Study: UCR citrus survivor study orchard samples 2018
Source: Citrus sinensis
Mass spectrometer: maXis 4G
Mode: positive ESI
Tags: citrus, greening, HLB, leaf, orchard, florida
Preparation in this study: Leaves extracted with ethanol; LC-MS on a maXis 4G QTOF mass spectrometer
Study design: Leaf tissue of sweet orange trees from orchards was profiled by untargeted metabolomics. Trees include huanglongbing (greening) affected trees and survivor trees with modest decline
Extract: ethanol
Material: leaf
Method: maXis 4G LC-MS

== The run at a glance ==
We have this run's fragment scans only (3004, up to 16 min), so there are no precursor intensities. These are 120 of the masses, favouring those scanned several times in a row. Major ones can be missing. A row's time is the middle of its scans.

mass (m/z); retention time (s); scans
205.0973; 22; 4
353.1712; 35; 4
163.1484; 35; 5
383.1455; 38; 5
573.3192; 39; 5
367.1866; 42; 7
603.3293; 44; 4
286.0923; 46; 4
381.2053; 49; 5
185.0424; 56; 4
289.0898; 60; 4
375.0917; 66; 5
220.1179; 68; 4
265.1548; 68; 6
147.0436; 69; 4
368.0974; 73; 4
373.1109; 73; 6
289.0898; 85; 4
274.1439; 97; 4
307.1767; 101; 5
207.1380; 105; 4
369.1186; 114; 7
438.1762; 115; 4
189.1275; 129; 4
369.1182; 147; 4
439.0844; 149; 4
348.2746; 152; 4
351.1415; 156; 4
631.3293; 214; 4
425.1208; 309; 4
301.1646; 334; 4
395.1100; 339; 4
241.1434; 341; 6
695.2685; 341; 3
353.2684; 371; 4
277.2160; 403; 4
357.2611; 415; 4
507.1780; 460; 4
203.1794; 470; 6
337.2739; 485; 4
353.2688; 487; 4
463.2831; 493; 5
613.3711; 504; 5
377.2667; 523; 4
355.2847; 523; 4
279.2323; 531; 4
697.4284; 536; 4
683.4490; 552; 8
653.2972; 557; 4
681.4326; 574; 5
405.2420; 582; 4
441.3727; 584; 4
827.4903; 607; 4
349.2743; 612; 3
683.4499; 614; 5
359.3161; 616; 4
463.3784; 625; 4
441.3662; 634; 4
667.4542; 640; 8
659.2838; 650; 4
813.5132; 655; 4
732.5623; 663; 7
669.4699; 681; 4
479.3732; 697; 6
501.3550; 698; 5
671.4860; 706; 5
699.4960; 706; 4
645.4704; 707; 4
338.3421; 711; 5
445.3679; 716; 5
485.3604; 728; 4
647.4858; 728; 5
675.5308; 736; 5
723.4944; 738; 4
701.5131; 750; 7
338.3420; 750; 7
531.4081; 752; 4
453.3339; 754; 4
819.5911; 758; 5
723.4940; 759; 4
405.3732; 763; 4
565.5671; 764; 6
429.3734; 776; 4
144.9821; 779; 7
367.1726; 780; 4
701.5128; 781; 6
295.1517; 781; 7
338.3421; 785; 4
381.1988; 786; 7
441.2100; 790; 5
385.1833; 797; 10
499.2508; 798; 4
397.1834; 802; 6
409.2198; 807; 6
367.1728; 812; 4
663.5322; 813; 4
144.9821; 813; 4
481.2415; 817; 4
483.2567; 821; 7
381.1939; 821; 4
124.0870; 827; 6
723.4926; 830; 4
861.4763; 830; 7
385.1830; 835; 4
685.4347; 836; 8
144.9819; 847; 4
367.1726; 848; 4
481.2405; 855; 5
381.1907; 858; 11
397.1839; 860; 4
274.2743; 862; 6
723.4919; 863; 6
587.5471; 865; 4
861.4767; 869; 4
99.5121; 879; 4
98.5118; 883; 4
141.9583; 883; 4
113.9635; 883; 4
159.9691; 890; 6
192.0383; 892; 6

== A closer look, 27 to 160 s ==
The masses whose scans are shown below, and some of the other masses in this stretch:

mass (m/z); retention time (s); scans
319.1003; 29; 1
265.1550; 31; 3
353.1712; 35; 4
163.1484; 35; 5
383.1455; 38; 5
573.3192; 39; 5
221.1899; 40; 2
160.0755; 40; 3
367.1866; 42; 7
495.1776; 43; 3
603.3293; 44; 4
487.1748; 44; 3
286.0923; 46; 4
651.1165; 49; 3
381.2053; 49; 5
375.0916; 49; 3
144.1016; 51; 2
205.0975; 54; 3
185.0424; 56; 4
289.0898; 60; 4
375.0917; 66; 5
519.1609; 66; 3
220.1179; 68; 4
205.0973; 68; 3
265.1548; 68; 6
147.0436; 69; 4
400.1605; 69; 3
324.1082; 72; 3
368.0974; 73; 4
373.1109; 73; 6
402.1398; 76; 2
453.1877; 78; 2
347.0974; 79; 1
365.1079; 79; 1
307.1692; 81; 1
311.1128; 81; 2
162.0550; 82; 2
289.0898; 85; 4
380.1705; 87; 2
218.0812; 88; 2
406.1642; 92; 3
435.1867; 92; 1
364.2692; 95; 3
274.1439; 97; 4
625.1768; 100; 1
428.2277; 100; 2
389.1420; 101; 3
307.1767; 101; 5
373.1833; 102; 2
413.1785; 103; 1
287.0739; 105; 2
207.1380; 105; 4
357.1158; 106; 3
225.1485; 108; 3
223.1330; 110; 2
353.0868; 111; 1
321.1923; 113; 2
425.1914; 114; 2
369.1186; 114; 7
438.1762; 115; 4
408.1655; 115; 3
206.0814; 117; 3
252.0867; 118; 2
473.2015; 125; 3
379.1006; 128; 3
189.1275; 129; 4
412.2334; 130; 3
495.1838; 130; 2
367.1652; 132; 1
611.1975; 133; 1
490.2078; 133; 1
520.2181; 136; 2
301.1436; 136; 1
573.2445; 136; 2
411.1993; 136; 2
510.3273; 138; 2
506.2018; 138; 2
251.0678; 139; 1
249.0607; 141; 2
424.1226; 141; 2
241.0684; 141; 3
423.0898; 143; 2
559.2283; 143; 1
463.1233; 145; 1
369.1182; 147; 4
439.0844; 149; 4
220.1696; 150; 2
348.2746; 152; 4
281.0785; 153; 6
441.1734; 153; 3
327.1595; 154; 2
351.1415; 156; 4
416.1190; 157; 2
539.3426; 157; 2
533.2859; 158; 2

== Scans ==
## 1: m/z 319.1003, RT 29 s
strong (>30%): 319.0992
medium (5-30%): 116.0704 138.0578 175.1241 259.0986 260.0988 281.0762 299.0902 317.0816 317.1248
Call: By mass alone: 116.0704 C5H10NO2+.

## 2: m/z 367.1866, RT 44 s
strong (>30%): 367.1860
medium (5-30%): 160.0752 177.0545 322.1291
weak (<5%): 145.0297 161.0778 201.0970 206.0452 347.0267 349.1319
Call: Losses from the precursor: C2H7N to 322.1291. Tentative composition C18H27N2O6+.
Possible structures for C18H26N2O6 [M+H]+ (probability): 13% CN(C)CCc1c[nH]c2ccc(OC3OC(CO)C(O)C(O)C3O)cc12 | 87% not listed

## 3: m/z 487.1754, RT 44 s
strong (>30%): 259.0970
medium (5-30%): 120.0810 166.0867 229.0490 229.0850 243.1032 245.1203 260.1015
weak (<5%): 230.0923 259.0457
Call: By mass alone: 166.0867 C9H12NO2+, 120.0810 C8H10N+.

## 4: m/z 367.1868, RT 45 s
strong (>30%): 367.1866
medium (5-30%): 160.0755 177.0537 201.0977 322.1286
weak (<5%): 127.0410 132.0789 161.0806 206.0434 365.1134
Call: Losses from the precursor: C2H7N to 322.1286. Ion C18H27N2O6+, likely [M+H]+ of C18H26N2O6; structure open. A better scan would help confirm this.
Possible structures for C18H26N2O6 [M+H]+ (probability): 14% CN(C)CCc1c[nH]c2ccc(OC3OC(CO)C(O)C(O)C3O)cc12 | 3% COc1ccc2c(c1)c(CN(C)C)cn2C1OC(CO)C(O)C(O)C1O (in silico) | 3% CN(C)CCc1c[nH]c2cccc(OC3(CO)OC(CO)C(O)C3O)c12 | 80% not listed

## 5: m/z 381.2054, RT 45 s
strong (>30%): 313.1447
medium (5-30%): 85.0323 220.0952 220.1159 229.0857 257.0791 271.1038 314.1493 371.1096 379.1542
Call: Tentative composition C24H29O4+. A better scan would help confirm this.

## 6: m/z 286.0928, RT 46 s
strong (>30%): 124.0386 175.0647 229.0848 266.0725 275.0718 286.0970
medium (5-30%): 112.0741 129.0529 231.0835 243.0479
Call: Tentative composition C12H16NO7+. A better scan would help confirm this. Some main peaks are unassigned, so the spectrum may be mixed.

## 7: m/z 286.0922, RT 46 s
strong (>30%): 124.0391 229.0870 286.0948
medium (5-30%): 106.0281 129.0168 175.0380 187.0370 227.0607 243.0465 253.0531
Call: Losses from the precursor: C6H10O5 to 124.0391, C6H12O6 to 106.0281. By mass alone: 124.0391 C6H6NO2+.

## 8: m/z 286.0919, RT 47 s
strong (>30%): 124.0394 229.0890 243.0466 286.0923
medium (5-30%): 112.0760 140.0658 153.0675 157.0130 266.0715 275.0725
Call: Losses from the precursor: C6H10O5 to 124.0394. Tentative composition C12H16NO7+.

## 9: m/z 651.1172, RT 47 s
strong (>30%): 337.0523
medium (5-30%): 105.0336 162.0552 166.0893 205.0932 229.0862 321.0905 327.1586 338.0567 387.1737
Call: Tentative composition C26H28NaO18+.

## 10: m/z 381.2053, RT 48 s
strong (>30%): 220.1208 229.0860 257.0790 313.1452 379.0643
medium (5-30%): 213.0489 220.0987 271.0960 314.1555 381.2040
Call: Tentative composition C24H29O4+. A better scan would help confirm this.

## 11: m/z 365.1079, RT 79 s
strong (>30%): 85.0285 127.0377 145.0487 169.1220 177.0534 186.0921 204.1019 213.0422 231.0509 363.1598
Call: Tentative composition C14H21O11+.

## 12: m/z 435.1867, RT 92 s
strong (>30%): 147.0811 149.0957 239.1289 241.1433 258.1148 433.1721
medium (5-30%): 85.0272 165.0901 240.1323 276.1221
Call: By mass alone: 149.0957 C10H13O+.

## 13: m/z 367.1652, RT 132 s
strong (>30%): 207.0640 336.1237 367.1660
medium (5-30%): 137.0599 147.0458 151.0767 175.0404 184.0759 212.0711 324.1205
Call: Losses from the precursor: CH5N to 336.1237. Ion C21H23N2O4+, likely [M+H]+ of C21H22N2O4; structure open.

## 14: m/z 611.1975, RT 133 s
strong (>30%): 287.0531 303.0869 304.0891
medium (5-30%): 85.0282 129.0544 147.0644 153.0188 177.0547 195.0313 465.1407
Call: Losses from the precursor: C6H10O4 to 465.1407. [M+H]+ of C28H34O15; a weak lead is Hesperidin, COc1ccc(C2CC(=O)c3c(O)cc(OC4OC(COC5OC(C)C(O)C(O)C5O)C(O)C(O)C4O)cc3O2)cc1O or something close to it. Likely class: Flavonoids.

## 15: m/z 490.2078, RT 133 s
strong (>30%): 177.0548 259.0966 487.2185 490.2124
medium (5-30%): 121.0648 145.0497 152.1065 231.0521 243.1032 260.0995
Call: Ion C25H32NO9+, likely [M+H]+ of C25H31NO9; structure open. A better scan would help confirm this.
Possible structures for C25H31NO9 [M+H]+ (probability): 13% CNCCc1ccc(OC2OC(COC(=O)C=Cc3ccc(O)c(OC)c3)C(O)C(O)C2O)cc1 (in silico) | 87% not listed

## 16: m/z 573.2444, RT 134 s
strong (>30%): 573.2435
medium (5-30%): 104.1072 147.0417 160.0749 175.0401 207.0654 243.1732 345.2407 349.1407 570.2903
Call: Tentative composition C29H37N2O10+. A better scan would help confirm this.

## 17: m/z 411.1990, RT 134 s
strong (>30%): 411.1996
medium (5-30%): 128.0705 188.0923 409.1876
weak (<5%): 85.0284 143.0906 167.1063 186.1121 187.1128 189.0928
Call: By mass alone: 128.0705 C6H10NO2+, 85.0284 C4H5O2+.

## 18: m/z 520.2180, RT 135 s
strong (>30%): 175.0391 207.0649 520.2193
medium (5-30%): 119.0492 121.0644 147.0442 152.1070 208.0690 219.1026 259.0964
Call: Ion C26H34NO10+, likely [M+H]+ of C26H33NO10; structure open. Likely class: Cinnamic acids and derivatives.
Possible structures for C26H33NO10 [M+H]+ (probability): 21% CNCCc1ccc(OC2OC(COC(=O)C=Cc3cc(OC)c(O)c(OC)c3)C(O)C(O)C2O)cc1 (in silico) | 79% not listed

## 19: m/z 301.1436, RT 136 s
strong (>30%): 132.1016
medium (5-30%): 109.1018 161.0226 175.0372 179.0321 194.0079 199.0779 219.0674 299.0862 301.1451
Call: By mass alone: 132.1016 C6H14NO2+.

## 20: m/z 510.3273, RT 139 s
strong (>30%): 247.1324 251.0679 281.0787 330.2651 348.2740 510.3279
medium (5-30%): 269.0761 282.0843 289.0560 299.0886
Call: Losses from the precursor: C6H10O5 to 348.2740, C6H12O6 to 330.2651. Tentative composition C24H48NO10+. A better scan would help confirm this.

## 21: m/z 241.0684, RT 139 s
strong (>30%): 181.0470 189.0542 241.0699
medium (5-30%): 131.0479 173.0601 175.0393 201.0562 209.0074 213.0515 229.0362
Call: Losses from the precursor: C2H4O2 to 181.0470.

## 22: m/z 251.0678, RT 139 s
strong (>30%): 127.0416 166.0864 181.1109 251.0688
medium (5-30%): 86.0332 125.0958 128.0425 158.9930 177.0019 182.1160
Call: By mass alone: 125.0958 C8H13O+.

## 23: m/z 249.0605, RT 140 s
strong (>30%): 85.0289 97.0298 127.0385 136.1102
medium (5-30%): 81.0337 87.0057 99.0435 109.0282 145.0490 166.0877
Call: The ion is C9H13O8+.

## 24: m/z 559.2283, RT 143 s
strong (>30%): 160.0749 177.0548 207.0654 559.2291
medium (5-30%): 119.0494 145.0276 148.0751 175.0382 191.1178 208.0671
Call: Ion C28H35N2O10+, likely [M+H]+ of C28H34N2O10; structure open.
Possible structures for C28H34N2O10 [M+H]+ (probability): 16% CNCCc1c[nH]c2ccc(OC3OC(COC(=O)C=Cc4cc(OC)c(O)c(OC)c4)C(O)C(O)C3O)cc12 (in silico) | 84% not listed

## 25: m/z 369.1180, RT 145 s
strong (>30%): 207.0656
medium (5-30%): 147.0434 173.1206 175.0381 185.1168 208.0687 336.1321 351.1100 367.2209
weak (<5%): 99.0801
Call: Losses from the precursor: C6H10O5 to 207.0656. Ion C17H21O9+, likely [M+H]+ of C17H20O9; structure open.

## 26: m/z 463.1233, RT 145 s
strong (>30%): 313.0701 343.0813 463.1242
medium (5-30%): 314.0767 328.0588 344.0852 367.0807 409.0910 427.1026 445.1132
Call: The ion is C22H23O11+.

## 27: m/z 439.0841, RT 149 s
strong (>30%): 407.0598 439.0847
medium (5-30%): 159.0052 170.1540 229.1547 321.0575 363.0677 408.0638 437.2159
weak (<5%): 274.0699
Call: Ion C17H20NaO12+, likely [M+Na]+ of C17H20O12; structure open.

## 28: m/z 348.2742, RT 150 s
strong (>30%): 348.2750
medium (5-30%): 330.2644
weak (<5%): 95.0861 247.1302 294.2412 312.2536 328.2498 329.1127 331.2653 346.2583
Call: Ion C18H38NO5+, likely [M+H]+ of C18H37NO5; structure open.

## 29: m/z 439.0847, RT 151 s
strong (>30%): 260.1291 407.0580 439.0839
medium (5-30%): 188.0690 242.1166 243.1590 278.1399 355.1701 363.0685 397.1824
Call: Losses from the precursor: CH4O to 407.0580. Ion C17H20NaO12+, likely [M+Na]+ of C17H20O12; structure open.

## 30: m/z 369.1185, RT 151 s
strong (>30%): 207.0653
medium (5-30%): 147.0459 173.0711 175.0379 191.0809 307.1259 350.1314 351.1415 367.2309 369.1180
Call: Losses from the precursor: C6H10O5 to 207.0653. Ion C17H21O9+, likely [M+H]+ of C17H20O9; structure open. Likely class: Cinnamic acids and derivatives.

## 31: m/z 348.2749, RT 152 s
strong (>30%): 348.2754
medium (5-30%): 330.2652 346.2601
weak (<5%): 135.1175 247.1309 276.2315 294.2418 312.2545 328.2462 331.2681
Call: Losses from the precursor: H2O to 330.2652, 2 H2O to 312.2545. Tentative composition C18H38NO5+. A better scan would help confirm this.

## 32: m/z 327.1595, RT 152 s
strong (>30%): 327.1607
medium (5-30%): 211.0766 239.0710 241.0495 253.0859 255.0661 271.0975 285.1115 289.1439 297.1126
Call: Losses from the precursor: C3H6 to 285.1115, C4H8 to 271.0975.

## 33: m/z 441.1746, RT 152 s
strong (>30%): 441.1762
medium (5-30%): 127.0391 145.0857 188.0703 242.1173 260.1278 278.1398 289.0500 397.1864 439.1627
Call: By mass alone: 145.0857 C7H13O3+, 127.0391 C6H7O3+.

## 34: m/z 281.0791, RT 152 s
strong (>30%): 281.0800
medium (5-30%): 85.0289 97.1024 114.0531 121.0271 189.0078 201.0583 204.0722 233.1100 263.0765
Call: By mass alone: 85.0289 C4H5O2+.

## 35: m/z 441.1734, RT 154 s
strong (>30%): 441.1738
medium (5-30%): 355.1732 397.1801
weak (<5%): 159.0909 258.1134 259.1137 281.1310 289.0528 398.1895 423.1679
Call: Losses from the precursor: C3H2O3 to 355.1732. The ion is C19H30NaO10+. A better scan would help confirm this.

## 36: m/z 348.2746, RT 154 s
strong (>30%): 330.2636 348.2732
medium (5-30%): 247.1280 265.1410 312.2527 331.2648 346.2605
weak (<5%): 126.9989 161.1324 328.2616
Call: Losses from the precursor: H2O to 330.2636, 2 H2O to 312.2527. Tentative composition C18H38NO5+.

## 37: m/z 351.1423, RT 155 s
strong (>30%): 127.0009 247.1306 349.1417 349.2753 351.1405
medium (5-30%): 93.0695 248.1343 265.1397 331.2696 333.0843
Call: Tentative composition C16H24NaO7+. A better scan would help confirm this.

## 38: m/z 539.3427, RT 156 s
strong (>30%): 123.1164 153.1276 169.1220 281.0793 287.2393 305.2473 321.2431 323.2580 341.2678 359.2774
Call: Losses from the precursor: C6H12O6 to 359.2774. By mass alone: 169.1220 C10H17O2+, 153.1276 C10H17O+, 123.1164 C9H15+.

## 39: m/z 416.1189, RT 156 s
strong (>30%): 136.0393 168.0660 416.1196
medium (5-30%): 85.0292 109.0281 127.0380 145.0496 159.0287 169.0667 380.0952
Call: Ion C17H22NO11+, likely [M+H]+ of C17H21NO11; structure open.

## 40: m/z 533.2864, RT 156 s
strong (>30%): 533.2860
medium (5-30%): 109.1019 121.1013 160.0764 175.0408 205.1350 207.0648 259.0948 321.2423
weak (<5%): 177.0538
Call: By mass alone: 121.1013 C9H13+.

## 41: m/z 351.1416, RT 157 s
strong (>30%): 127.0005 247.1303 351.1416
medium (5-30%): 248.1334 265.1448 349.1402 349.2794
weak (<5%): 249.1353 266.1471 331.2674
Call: Tentative composition C16H24NaO7+. A better scan would help confirm this.

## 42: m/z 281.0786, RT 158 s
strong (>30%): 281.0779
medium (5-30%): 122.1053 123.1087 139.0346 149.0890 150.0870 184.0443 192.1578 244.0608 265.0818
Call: Tentative composition C15H14NaO4+. A better scan would help confirm this.

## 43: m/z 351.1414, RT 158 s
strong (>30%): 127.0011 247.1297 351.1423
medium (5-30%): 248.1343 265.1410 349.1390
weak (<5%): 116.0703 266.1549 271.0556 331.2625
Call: Losses from the precursor: C3H2O3 to 265.1410. Tentative composition C16H24NaO7+. A better scan would help confirm this.

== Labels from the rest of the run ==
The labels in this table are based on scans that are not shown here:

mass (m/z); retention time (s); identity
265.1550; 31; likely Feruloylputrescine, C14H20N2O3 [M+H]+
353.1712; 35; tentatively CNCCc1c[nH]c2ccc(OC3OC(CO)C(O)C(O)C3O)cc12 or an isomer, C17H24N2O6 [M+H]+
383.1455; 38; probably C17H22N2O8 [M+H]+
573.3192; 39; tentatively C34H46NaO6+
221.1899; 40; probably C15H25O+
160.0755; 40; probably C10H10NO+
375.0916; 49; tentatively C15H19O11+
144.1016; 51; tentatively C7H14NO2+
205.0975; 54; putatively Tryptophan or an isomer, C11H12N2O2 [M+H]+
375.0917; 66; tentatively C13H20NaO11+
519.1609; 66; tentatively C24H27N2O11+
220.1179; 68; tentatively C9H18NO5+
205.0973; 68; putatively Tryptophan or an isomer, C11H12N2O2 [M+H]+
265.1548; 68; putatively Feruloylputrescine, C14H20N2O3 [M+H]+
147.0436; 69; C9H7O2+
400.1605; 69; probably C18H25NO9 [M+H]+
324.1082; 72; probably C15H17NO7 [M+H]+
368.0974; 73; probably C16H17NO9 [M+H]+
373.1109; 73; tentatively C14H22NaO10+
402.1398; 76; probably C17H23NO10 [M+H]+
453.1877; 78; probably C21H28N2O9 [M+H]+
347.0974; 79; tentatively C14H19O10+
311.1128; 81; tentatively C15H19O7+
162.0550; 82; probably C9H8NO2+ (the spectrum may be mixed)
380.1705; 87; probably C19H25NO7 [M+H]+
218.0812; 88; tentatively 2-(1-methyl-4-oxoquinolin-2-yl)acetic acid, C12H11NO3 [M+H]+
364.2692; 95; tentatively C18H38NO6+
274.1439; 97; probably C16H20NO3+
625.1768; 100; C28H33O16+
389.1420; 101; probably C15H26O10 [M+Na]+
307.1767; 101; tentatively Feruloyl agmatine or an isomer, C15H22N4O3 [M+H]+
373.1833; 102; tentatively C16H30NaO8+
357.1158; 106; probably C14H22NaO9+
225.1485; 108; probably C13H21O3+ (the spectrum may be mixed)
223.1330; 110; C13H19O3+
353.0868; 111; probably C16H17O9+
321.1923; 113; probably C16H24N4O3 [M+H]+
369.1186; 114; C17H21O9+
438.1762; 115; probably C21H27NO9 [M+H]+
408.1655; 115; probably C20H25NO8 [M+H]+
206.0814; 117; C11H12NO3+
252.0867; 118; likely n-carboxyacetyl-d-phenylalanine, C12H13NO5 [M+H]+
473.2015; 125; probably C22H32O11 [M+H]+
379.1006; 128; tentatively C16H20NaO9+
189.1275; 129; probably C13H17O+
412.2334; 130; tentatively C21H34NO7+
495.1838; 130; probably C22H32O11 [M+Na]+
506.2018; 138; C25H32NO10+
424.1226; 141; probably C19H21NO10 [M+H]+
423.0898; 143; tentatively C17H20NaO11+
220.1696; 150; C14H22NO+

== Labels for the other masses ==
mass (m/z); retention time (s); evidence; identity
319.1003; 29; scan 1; not assigned
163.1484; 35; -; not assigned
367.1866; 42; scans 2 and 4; probably C18H26N2O6 [M+H]+
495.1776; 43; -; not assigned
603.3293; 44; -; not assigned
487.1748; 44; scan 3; not assigned
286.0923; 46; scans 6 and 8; tentatively C12H16NO7+ (the spectrum may be mixed)
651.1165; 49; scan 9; tentatively C26H28NaO18+
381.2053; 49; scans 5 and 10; tentatively C24H29O4+
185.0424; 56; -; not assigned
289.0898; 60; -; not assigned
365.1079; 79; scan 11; tentatively C14H21O11+
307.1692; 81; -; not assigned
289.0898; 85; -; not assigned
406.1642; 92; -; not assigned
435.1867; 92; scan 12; not assigned
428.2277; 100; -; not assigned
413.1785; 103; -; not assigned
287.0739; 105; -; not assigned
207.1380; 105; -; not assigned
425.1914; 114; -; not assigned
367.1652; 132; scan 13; probably C21H22N2O4 [M+H]+
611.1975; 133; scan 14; tentatively Hesperidin or an isomer, C28H34O15 [M+H]+
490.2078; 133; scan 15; probably C25H31NO9 [M+H]+
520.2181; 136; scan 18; probably C26H33NO10 [M+H]+
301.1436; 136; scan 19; not assigned
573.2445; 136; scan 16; tentatively C29H37N2O10+
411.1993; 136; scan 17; not assigned
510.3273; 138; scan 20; tentatively C24H48NO10+
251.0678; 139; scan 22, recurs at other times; not assigned (perhaps background, or a peak's tail)
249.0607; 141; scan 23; C9H13O8+
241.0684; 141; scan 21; not assigned
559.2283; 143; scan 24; probably C28H34N2O10 [M+H]+
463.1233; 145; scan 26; C22H23O11+
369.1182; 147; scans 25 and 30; probably C17H20O9 [M+H]+
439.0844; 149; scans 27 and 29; probably C17H20O12 [M+Na]+
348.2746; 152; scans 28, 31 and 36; probably C18H37NO5 [M+H]+
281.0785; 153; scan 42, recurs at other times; tentatively C15H14NaO4+ (perhaps background, or a peak's tail)
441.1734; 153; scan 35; probably C19H30NaO10+
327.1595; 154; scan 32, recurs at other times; not assigned (perhaps background, or a peak's tail)
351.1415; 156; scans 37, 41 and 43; tentatively C16H24NaO7+
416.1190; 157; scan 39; probably C17H21NO11 [M+H]+
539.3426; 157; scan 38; not assigned
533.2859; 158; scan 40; not assigned